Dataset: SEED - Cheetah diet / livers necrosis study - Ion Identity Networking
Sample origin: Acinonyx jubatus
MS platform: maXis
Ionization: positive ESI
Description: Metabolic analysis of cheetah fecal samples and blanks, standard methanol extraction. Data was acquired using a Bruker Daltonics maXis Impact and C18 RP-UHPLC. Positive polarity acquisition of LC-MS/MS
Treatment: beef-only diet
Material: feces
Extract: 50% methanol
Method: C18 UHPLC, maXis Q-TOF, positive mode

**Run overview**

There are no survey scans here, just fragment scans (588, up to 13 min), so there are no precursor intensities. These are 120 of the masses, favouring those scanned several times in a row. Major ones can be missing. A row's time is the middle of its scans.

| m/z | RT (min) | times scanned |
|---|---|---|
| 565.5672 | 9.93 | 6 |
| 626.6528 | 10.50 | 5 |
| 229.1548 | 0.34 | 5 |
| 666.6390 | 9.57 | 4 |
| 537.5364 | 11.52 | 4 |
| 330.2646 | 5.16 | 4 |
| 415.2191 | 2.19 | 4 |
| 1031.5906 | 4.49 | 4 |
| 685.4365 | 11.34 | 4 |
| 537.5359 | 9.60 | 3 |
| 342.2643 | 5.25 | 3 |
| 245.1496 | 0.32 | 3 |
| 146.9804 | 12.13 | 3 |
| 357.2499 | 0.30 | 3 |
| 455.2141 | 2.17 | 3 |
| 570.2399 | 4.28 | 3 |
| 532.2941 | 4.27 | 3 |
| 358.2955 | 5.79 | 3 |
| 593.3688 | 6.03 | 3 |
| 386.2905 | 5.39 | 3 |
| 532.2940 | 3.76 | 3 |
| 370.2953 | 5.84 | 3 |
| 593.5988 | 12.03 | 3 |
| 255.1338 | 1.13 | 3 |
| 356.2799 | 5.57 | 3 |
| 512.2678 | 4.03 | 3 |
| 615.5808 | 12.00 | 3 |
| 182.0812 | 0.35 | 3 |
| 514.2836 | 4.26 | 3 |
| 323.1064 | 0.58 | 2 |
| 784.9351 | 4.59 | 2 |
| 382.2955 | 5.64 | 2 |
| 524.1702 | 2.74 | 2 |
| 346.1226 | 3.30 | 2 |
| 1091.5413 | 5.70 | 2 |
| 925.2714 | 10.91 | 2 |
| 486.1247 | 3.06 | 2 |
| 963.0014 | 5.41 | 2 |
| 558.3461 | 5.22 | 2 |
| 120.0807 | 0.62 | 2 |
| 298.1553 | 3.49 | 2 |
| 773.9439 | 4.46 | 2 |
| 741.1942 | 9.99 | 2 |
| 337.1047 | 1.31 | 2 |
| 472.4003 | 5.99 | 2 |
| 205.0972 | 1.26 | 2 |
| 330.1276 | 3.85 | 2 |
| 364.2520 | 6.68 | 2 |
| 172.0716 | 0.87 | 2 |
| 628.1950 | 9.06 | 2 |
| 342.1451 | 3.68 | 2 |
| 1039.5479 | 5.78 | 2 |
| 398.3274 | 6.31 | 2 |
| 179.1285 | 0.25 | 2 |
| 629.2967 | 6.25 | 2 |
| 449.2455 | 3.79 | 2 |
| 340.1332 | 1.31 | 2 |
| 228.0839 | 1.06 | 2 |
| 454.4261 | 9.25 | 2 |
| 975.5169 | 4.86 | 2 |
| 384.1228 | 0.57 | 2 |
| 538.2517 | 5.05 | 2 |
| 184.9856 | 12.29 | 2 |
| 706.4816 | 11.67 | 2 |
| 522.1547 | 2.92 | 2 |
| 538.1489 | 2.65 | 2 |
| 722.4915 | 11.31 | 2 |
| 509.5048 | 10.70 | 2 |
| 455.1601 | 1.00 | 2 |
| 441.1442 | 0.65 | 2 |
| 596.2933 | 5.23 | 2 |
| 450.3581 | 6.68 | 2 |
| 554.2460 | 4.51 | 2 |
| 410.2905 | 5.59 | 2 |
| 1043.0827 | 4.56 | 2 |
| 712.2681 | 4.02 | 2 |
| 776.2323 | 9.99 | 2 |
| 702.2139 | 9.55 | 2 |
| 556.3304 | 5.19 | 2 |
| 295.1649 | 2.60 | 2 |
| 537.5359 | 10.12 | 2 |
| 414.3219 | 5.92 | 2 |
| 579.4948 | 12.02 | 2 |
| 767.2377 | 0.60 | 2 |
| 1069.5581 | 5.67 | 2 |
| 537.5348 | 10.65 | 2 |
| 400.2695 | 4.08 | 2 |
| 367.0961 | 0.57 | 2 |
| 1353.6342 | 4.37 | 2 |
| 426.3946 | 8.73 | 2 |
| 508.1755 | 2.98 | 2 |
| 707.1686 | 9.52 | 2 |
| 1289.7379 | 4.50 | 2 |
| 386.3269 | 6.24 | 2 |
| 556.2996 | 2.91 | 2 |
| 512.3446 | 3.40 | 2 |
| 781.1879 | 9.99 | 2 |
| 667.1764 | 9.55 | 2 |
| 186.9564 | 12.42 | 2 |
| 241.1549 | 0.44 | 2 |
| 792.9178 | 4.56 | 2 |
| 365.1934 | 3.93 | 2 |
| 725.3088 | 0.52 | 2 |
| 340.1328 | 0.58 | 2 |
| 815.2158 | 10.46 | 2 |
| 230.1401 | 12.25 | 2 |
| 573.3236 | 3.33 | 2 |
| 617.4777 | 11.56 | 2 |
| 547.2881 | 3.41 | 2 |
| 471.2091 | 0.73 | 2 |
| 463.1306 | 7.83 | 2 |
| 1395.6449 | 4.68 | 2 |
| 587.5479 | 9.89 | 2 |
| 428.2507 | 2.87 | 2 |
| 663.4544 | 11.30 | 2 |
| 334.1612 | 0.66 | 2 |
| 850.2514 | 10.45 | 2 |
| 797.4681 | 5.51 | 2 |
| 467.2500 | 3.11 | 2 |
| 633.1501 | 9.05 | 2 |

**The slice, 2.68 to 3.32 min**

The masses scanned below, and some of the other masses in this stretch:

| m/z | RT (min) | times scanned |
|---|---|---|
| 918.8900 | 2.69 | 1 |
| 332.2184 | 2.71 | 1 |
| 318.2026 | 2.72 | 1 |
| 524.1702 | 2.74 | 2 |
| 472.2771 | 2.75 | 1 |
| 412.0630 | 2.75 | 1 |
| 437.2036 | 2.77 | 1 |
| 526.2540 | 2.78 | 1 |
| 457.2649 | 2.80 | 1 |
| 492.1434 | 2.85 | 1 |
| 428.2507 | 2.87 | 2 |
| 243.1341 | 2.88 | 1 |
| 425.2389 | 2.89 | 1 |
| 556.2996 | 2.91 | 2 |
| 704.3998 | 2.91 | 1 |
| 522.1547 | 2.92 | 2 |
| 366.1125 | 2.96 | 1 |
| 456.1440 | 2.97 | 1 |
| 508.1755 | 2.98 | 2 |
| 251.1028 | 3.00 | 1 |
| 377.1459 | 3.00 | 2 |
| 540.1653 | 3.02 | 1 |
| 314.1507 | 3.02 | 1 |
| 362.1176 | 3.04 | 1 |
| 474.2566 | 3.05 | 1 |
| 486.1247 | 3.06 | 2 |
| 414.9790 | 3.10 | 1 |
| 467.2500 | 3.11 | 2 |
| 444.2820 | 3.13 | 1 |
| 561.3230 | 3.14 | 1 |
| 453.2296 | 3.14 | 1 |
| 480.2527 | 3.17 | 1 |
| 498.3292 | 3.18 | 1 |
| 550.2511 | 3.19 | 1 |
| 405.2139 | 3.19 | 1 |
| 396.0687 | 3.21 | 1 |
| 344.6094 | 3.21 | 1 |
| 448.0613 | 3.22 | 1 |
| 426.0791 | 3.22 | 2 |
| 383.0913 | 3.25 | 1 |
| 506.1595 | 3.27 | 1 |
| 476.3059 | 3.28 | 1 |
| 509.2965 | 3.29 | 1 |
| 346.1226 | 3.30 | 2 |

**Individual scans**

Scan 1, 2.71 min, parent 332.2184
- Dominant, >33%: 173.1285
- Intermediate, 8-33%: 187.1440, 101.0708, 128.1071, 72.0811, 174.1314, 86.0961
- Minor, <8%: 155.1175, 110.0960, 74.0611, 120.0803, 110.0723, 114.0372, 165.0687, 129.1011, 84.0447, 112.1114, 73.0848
Ion C15H30N3O5+, likely [M+H]+ of C15H29N3O5; structure open. Class: Carboxylic acids and derivatives.
Ranked candidates for C15H29N3O5 [M+H]+: Thr-Val-Ile, CCC(C)C(NC(=O)C(NC(=O)C(N)C(C)O)C(C)C)C(=O)O 19%; Thr-Val-Leu, CC(C)CC(NC(=O)C(NC(=O)C(N)C(C)O)C(C)C)C(=O)O 17%; something else 64%
Peaks: 187.1440 C9H19N2O2+; 173.1285 C8H17N2O2+; 155.1175 C8H15N2O+; 128.1071 C7H14NO+; 120.0803 C8H10N+; 110.0960 C7H12N+; 101.0708 C4H9N2O+; 86.0961 C5H12N+; 72.0811 C4H10N+

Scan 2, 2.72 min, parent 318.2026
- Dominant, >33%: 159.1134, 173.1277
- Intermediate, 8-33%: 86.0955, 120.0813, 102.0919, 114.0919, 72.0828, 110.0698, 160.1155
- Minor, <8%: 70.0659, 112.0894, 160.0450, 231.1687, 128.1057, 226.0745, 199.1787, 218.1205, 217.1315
Ion C14H28N3O5+, likely [M+H]+ of C14H27N3O5; structure open. A better scan would help confirm this.
Peaks: 173.1277 C8H17N2O2+; 159.1134 C7H15N2O2+; 120.0813 C8H10N+; 114.0919 C6H12NO+; 102.0919 C5H12NO+; 86.0955 C5H12N+; 70.0659 C4H8N+

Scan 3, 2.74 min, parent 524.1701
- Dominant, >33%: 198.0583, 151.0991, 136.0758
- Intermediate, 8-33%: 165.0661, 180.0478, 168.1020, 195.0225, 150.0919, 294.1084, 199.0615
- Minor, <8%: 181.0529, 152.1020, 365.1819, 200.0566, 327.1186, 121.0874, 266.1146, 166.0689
Tentative composition C23H30N3O9S+.
Peaks: 327.1186 C14H19N2O7+; 294.1084 C13H16N3O5+; 198.0583 C9H12NO2S+; 180.0478 C9H10NOS+; 168.1020 C9H14NO2+; 165.0661 C8H9N2O2+; 151.0991 C9H13NO+•; 150.0919 C9H12NO+; 136.0758 C8H10NO+

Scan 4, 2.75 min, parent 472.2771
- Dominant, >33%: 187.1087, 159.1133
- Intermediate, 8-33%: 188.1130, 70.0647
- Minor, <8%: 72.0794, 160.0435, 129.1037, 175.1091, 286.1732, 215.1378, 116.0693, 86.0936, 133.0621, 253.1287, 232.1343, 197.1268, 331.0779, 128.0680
Ion C21H38N5O7+, likely [M+H]+ of C21H37N5O7; structure open. A better scan would help confirm this.
Peaks: 286.1732 C8H24N5O6+; 187.1087 C8H15N2O3+; 159.1133 C7H15N2O2+; 70.0647 C4H8N+

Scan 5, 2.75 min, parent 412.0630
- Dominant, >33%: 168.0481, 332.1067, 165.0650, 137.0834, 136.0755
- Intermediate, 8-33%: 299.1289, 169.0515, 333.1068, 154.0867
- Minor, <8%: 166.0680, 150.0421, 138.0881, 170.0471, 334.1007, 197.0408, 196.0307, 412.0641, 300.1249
Losses from the precursor: SO3 to 332.1067. Fragments with one fitting formula: 154.0867 C8H12NO2+, 136.0755 C8H10NO+. Often a marker: 136.0755 (tyrosine immonium); isomers are possible.

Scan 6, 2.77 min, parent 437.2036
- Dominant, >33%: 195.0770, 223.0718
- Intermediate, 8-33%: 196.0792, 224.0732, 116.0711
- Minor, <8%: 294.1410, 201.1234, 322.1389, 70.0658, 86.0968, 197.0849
Tentative composition C20H29N4O7+.
Peaks: 322.1389 C15H20N3O5+; 223.0718 C10H11N2O4+; 201.1234 C9H17N2O3+; 195.0770 C9H11N2O3+; 116.0711 C5H10NO2+; 86.0968 C5H12N+; 70.0658 C4H8N+

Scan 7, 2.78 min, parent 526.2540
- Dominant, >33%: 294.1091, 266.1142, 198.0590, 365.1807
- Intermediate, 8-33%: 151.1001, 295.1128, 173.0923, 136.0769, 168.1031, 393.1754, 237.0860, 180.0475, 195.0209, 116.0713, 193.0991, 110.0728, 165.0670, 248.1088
Fragments with one fitting formula: 173.0923 C7H13N2O3+.

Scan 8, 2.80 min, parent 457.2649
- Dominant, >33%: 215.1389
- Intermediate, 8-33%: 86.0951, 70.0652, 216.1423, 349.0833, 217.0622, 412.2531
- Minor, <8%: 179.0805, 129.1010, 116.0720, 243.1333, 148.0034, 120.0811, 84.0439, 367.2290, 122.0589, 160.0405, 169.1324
Tentative composition C21H37N4O7+. A better scan would help confirm this.
Peaks: 243.1333 C11H19N2O4+; 215.1389 C10H19N2O3+; 120.0811 C8H10N+; 84.0439 C4H6NO+; 70.0652 C4H8N+

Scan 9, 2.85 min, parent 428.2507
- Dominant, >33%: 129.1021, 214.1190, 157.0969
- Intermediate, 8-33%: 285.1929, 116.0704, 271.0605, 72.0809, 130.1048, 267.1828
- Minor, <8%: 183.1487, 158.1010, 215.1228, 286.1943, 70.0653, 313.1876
Tentatively CC(C)C(NC(=O)CN)C(=O)NCC(=O)NC(C(=O)N1CCCC1C(=O)O)C(C)C or a related isomer (C19H33N5O6, [M+H]+).
Peaks: 313.1876 C14H25N4O4+; 285.1929 C13H25N4O3+; 214.1190 C9H16N3O3+; 183.1487 C10H19N2O+; 157.0969 C7H13N2O2+; 129.1021 C6H13N2O+; 116.0704 C5H10NO2+; 72.0809 C4H10N+; 70.0653 C4H8N+

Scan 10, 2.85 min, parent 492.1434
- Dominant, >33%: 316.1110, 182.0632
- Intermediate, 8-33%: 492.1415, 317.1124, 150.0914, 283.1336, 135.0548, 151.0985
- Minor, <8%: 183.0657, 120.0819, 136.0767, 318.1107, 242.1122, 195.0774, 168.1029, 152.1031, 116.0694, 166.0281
Tentative composition C22H26N3O8S+.
Ranked candidates for C22H25N3O8S [M+H]+: COc1c(C)cnc(CSc2nc3ccc(OC4OC(C(=O)O)C(O)C(O)C4O)cc3[nH]2)c1C (in silico) 17%; something else 83%
Peaks: 492.1415 C22H26N3O8S+ precursor; 316.1110 C16H18N3O2S+; 283.1336 C18H19O3+; 195.0774 C9H11N2O3+; 182.0632 C9H12NOS+; 150.0914 C9H12NO+; 136.0767 C8H10NO+; 135.0548 C7H7N2O+

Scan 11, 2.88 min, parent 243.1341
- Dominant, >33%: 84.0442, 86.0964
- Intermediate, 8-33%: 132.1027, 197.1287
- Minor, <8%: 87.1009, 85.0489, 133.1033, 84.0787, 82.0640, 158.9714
Tentative composition C11H19N2O4+. The call may need more than this one scan.
Peaks: 197.1287 C10H17N2O2+ (loss of CH2O2); 132.1027 C6H14NO2+; 86.0964 C5H12N+; 84.0442 C4H6NO+

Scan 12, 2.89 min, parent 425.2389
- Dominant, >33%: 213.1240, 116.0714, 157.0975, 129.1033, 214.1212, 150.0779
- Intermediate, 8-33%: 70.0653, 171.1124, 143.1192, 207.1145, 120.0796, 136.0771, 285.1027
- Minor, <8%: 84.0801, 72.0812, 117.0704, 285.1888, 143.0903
Tentative composition C20H33N4O6+.
Peaks: 214.1212 C12H14N4+•; 213.1240 C10H17N2O3+; 171.1124 C8H15N2O2+; 157.0975 C7H13N2O2+; 150.0779 C8H10N2O+•; 117.0704 C9H9+; 116.0714 C5H10NO2+; 84.0801 C5H10N+; 72.0812 C4H10N+; 70.0653 C4H8N+

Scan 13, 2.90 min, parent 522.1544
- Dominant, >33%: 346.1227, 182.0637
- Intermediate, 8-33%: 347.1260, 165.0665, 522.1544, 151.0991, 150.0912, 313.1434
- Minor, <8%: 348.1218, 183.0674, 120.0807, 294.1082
Ion C23H28N3O9S+, likely [M+H]+ of C23H27N3O9S; structure open. Class: Organooxygen compounds.
Peaks: 522.1544 C23H28N3O9S+ precursor; 346.1227 C17H20N3O3S+; 182.0637 C9H12NOS+; 165.0665 C8H9N2O2+; 151.0991 C9H13NO+•; 150.0912 C9H12NO+

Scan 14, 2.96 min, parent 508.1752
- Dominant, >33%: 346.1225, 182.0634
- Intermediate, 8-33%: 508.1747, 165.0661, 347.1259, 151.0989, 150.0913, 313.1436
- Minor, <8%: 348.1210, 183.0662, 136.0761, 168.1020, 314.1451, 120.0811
Tentative composition C23H30N3O8S+.
Ranked candidates for C23H29N3O8S [M+H]+: COc1cc2[nH]c(SCc3ncc(C)c(OC)c3C)nc2cc1OC1OC(CO)C(O)C(O)C1O (in silico) 11%; something else 89%
Peaks: 508.1747 C23H30N3O8S+ precursor; 346.1225 C17H20N3O3S+; 182.0634 C9H12NOS+; 165.0661 C8H9N2O2+; 151.0989 C9H13NO+•; 150.0913 C9H12NO+; 136.0761 C8H10NO+

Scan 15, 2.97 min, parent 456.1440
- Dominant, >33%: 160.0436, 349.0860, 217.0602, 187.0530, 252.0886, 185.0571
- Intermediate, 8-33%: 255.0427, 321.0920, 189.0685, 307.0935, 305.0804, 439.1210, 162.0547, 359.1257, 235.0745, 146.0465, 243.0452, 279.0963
Tentative composition C19H26N3O8S+.
Peaks: 349.0860 C16H17N2O5S+; 321.0920 C18H15N3OS+•; 307.0935 C14H15N2O6+; 305.0804 C11H17N2O6S+; 255.0427 C10H11N2O4S+; 243.0452 C12H9N3OS+•; 217.0602 C11H9N2O3+; 189.0685 C7H13N2O2S+; 187.0530 C7H11N2O2S+; 162.0547 C9H8NO2+; 160.0436 C6H10NO2S+; 146.0465 C8H6N2O+•

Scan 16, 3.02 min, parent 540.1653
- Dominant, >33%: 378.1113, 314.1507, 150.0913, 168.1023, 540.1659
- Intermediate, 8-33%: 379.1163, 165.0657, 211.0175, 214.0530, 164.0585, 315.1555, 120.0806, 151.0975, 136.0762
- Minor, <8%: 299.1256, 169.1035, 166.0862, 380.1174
Tentative composition C23H30N3O10S+. This ion alone may not settle the call.
Peaks: 540.1659 C23H30N3O10S+ precursor; 378.1113 C17H20N3O5S+; 214.0530 C9H12NO3S+; 168.1023 C9H14NO2+; 166.0862 C9H12NO2+; 165.0657 C8H9N2O2+; 164.0585 C8H8N2O2+•; 150.0913 C9H12NO+; 136.0762 C8H10NO+; 120.0806 C8H10N+

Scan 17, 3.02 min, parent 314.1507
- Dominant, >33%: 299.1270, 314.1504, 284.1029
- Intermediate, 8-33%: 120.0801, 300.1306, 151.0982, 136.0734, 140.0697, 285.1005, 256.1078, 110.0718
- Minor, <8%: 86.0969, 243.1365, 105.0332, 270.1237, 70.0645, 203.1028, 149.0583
Fragments with one fitting formula: 151.0982 C7H11N4+, 86.0969 C5H12N+. Ranked ion formulas (unconfirmed): C17H20N3O3+ 0.15.

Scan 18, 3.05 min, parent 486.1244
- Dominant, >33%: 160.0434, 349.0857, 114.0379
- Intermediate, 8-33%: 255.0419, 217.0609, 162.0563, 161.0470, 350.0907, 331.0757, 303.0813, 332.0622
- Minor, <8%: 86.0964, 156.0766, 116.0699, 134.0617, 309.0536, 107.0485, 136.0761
Fragments with one fitting formula: 156.0766 C6H10N3O2+, 136.0761 C8H10NO+, 86.0964 C5H12N+.

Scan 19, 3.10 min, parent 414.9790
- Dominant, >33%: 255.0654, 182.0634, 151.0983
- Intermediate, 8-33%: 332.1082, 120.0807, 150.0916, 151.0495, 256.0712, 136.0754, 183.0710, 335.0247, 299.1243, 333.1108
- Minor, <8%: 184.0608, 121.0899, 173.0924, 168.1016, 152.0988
Fragments with one fitting formula: 173.0924 C7H13N2O3+, 150.0916 C9H12NO+, 136.0754 C8H10NO+, 120.0807 C8H10N+. Often a marker: 120.0807 (phenylalanine immonium); isomers are possible.

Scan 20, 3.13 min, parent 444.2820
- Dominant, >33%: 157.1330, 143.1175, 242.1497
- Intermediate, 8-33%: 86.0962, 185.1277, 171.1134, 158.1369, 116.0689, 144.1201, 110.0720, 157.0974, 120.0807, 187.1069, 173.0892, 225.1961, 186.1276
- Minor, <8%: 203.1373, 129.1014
Ion C20H38N5O6+, likely [M+H]+ of C20H37N5O6; structure open.
Peaks: 242.1497 C11H20N3O3+; 225.1961 C13H25N2O+; 187.1069 C8H15N2O3+; 186.1276 C13H16N+; 185.1277 C9H17N2O2+; 171.1134 C8H15N2O2+; 157.1330 C8H17N2O+; 157.0974 C7H13N2O2+; 143.1175 C7H15N2O+; 129.1014 C6H13N2O+; 120.0807 C8H10N+; 110.0720 C5H8N3+; 86.0962 C5H12N+

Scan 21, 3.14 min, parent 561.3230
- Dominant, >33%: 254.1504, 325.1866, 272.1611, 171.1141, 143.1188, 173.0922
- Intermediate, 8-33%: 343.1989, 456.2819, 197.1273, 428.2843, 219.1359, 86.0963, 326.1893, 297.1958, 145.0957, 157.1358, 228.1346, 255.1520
Tentative composition C24H45N6O9+.
Peaks: 456.2819 C21H38N5O6+; 297.1958 C19H25N2O+; 272.1611 C12H22N3O4+; 254.1504 C12H20N3O3+; 228.1346 C10H18N3O3+; 219.1359 C10H15N6+; 197.1273 C8H15N5O+•; 173.0922 C7H13N2O3+; 143.1188 C7H15N2O+; 86.0963 C5H12N+

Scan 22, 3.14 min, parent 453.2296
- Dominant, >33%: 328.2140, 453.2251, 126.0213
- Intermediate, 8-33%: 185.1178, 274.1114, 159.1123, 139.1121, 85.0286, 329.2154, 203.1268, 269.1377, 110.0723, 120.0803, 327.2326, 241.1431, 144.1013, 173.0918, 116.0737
Fragments with one fitting formula: 173.0918 C7H13N2O3+, 139.1121 C9H15O+, 120.0803 C8H10N+, 85.0286 C4H5O2+.

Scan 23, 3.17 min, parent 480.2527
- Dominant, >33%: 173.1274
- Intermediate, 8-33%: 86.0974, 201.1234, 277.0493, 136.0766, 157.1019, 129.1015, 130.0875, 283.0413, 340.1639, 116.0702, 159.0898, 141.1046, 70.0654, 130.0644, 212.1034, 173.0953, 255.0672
Fragments with one fitting formula: 116.0702 C5H10NO2+, 70.0654 C4H8N+.

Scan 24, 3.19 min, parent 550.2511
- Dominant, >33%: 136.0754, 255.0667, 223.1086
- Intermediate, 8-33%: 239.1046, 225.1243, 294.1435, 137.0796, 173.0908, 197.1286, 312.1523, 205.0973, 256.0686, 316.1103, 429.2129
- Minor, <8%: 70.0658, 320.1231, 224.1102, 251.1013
Ion C25H36N5O9+, likely [M+H]+ of C25H35N5O9; structure open.
Peaks: 320.1231 C15H18N3O5+; 316.1103 C7H18N5O9+; 312.1523 C9H22N5O7+; 239.1046 C14H13N3O+•; 225.1243 C11H17N2O3+; 223.1086 C11H15N2O3+; 205.0973 C11H13N2O2+; 197.1286 C10H17N2O2+; 136.0754 C8H10NO+; 70.0658 C4H8N+

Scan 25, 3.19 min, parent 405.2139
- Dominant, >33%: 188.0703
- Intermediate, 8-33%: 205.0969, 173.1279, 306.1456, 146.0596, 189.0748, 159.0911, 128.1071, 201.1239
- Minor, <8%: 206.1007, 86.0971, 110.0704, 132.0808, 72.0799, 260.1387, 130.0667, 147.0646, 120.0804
Likely CC(C)C(N)C(=O)NC(C(=O)NC(Cc1c[nH]c2ccccc12)C(=O)O)C(C)O or a close isomer (C20H28N4O5, [M+H]+).
Peaks: 306.1456 C15H20N3O4+ (loss of C5H9NO); 260.1387 C14H18N3O2+; 205.0969 C11H13N2O2+; 201.1239 C9H17N2O3+; 188.0703 C11H10NO2+; 173.1279 C8H17N2O2+; 159.0911 C10H11N2+; 146.0596 C9H8NO+; 132.0808 C9H10N+; 128.1071 C7H14NO+; 120.0804 C8H10N+; 110.0704 C5H8N3+; 86.0971 C5H12N+; 72.0799 C4H10N+

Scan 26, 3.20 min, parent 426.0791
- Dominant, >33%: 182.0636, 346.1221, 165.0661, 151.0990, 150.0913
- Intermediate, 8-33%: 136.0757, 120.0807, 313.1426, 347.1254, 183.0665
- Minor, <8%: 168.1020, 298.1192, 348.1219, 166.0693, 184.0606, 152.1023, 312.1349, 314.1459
Ion C17H20N3O6S2+, likely [M+H]+ of C17H19N3O6S2; structure open.
Peaks: 346.1221 C17H20N3O3S+ (loss of SO3); 313.1426 C17H19N3O3+•; 298.1192 C16H16N3O3+; 184.0606 C8H10NO4+; 182.0636 C9H12NOS+; 168.1020 C9H14NO2+; 165.0661 C8H9N2O2+; 151.0990 C9H13NO+•; 150.0913 C9H12NO+; 136.0757 C8H10NO+; 120.0807 C8H10N+

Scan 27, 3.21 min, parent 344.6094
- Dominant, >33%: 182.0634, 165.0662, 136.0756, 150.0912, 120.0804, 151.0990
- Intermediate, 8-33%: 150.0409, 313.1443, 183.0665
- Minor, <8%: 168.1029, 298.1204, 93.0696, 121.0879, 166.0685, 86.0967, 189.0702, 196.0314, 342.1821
Fragments with one fitting formula: 136.0756 C8H10NO+, 120.0804 C8H10N+, 93.0696 C7H9+, 86.0967 C5H12N+. Often a marker: 136.0756 (tyrosine immonium), 120.0804 (phenylalanine immonium); isomers are possible.

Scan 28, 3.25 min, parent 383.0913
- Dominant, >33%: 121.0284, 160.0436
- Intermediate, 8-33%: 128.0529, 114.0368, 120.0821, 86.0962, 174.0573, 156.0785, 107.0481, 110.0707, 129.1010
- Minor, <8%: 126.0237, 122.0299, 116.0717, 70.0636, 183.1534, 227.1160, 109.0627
Ion C16H19N2O7S+, likely [M+H]+ of C16H18N2O7S; structure open. Class: Carboxylic acids and derivatives. A better scan would help confirm this.
Ranked candidates for C16H18N2O7S [M+H]+: CC1(C)SC(C(NC(=O)C(=O)c2ccc(O)cc2)C(=O)O)NC1C(=O)O (in silico) 18%; something else 82%
Peaks: 160.0436 C6H10NO2S+; 128.0529 C6H10NS+; 121.0284 C7H5O2+; 114.0368 C5H8NS+; 86.0962 C5H12N+

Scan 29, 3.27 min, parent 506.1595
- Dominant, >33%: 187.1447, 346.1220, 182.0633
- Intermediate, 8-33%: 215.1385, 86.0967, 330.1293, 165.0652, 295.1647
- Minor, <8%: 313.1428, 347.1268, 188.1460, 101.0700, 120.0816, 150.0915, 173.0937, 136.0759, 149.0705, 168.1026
Tentative composition C23H28N3O8S+.
Peaks: 346.1220 C17H20N3O3S+; 330.1293 C13H20N3O7+; 295.1647 C15H23N2O4+; 215.1385 C10H19N2O3+; 187.1447 C9H19N2O2+; 182.0633 C9H12NOS+; 165.0652 C8H9N2O2+; 150.0915 C9H12NO+; 149.0705 C8H9N2O+; 136.0759 C8H10NO+; 120.0816 C8H10N+; 86.0967 C5H12N+

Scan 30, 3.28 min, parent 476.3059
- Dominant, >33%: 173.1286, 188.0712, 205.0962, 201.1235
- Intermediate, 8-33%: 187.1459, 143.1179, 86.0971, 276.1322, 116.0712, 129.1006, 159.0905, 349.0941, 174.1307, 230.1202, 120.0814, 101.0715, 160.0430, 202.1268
Tentative composition C20H46NO11+. A better scan would help confirm this. Some main peaks are unassigned, so the spectrum may be mixed.

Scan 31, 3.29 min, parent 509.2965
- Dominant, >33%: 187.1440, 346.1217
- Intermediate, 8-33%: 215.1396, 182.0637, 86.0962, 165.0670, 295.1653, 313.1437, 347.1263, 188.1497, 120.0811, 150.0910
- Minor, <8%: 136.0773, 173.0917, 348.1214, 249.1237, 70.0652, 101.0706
Ion C25H41N4O7+, likely [M+H]+ of C25H40N4O7; structure open. Class: Polypeptides.
Peaks: 295.1653 C15H23N2O4+; 249.1237 C13H17N2O3+; 215.1396 C10H19N2O3+; 187.1440 C9H19N2O2+; 173.0917 C7H13N2O3+; 150.0910 C9H12NO+; 120.0811 C8H10N+; 86.0962 C5H12N+; 70.0652 C4H8N+

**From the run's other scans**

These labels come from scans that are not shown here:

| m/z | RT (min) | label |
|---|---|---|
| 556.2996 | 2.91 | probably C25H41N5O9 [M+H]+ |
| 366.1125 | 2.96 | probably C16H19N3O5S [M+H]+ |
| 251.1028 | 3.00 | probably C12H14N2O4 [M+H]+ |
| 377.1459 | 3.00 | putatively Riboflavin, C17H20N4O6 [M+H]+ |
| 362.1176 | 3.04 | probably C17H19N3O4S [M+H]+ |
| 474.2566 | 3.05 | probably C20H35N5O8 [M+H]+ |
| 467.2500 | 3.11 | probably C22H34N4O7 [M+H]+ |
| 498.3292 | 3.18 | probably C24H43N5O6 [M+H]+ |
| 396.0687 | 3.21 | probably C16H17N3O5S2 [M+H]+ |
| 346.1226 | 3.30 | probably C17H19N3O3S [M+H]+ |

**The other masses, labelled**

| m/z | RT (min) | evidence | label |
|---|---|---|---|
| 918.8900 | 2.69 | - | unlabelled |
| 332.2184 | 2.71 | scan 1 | probably C15H29N3O5 [M+H]+ |
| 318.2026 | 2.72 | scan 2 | probably C14H27N3O5 [M+H]+ |
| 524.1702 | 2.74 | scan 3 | tentatively C23H30N3O9S+ |
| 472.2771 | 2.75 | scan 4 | probably C21H37N5O7 [M+H]+ |
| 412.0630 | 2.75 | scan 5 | unlabelled |
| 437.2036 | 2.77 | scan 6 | tentatively C20H29N4O7+ |
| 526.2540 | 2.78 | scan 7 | unlabelled |
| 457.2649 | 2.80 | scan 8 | tentatively C21H37N4O7+ |
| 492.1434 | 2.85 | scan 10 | tentatively C22H26N3O8S+ |
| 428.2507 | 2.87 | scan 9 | tentatively CC(C)C(NC(=O)CN)C(=O)NCC(=O)NC(C(=O)N1CCCC1C(=O)O)C(C)C or an isomer, C19H33N5O6 [M+H]+ |
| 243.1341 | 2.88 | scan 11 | tentatively C11H19N2O4+ |
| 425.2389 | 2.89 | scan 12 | tentatively C20H33N4O6+ |
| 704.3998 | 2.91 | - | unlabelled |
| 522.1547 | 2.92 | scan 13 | probably C23H27N3O9S [M+H]+ |
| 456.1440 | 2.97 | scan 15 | tentatively C19H26N3O8S+ |
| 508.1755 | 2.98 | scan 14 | tentatively C23H30N3O8S+ |
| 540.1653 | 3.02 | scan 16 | tentatively C23H30N3O10S+ |
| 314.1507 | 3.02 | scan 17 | unlabelled |
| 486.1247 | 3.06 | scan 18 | unlabelled |
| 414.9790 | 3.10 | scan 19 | unlabelled |
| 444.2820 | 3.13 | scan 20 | probably C20H37N5O6 [M+H]+ |
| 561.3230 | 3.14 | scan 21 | tentatively C24H45N6O9+ |
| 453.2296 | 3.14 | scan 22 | unlabelled |
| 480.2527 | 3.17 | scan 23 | unlabelled |
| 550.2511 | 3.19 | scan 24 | probably C25H35N5O9 [M+H]+ |
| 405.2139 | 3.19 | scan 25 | likely CC(C)C(N)C(=O)NC(C(=O)NC(Cc1c[nH]c2ccccc12)C(=O)O)C(C)O or an isomer, C20H28N4O5 [M+H]+ |
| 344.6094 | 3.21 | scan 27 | unlabelled |
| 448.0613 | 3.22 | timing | probably [M+Na]+ of the molecule that gives 426.0791 (C17H19N3O6S2) |
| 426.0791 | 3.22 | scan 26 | probably C17H19N3O6S2 [M+H]+ |
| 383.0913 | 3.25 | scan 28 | probably C16H18N2O7S [M+H]+ |
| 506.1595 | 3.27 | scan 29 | tentatively C23H28N3O8S+ |
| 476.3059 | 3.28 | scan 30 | tentatively C20H46NO11+ (the spectrum may be mixed) |
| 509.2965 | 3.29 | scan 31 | probably C25H40N4O7 [M+H]+ |

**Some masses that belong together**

- At 3.22 min, 2 masses probably come from one molecule, C17H19N3O6S2: 426.0791 [M+H]+ and 448.0613 [M+Na]+.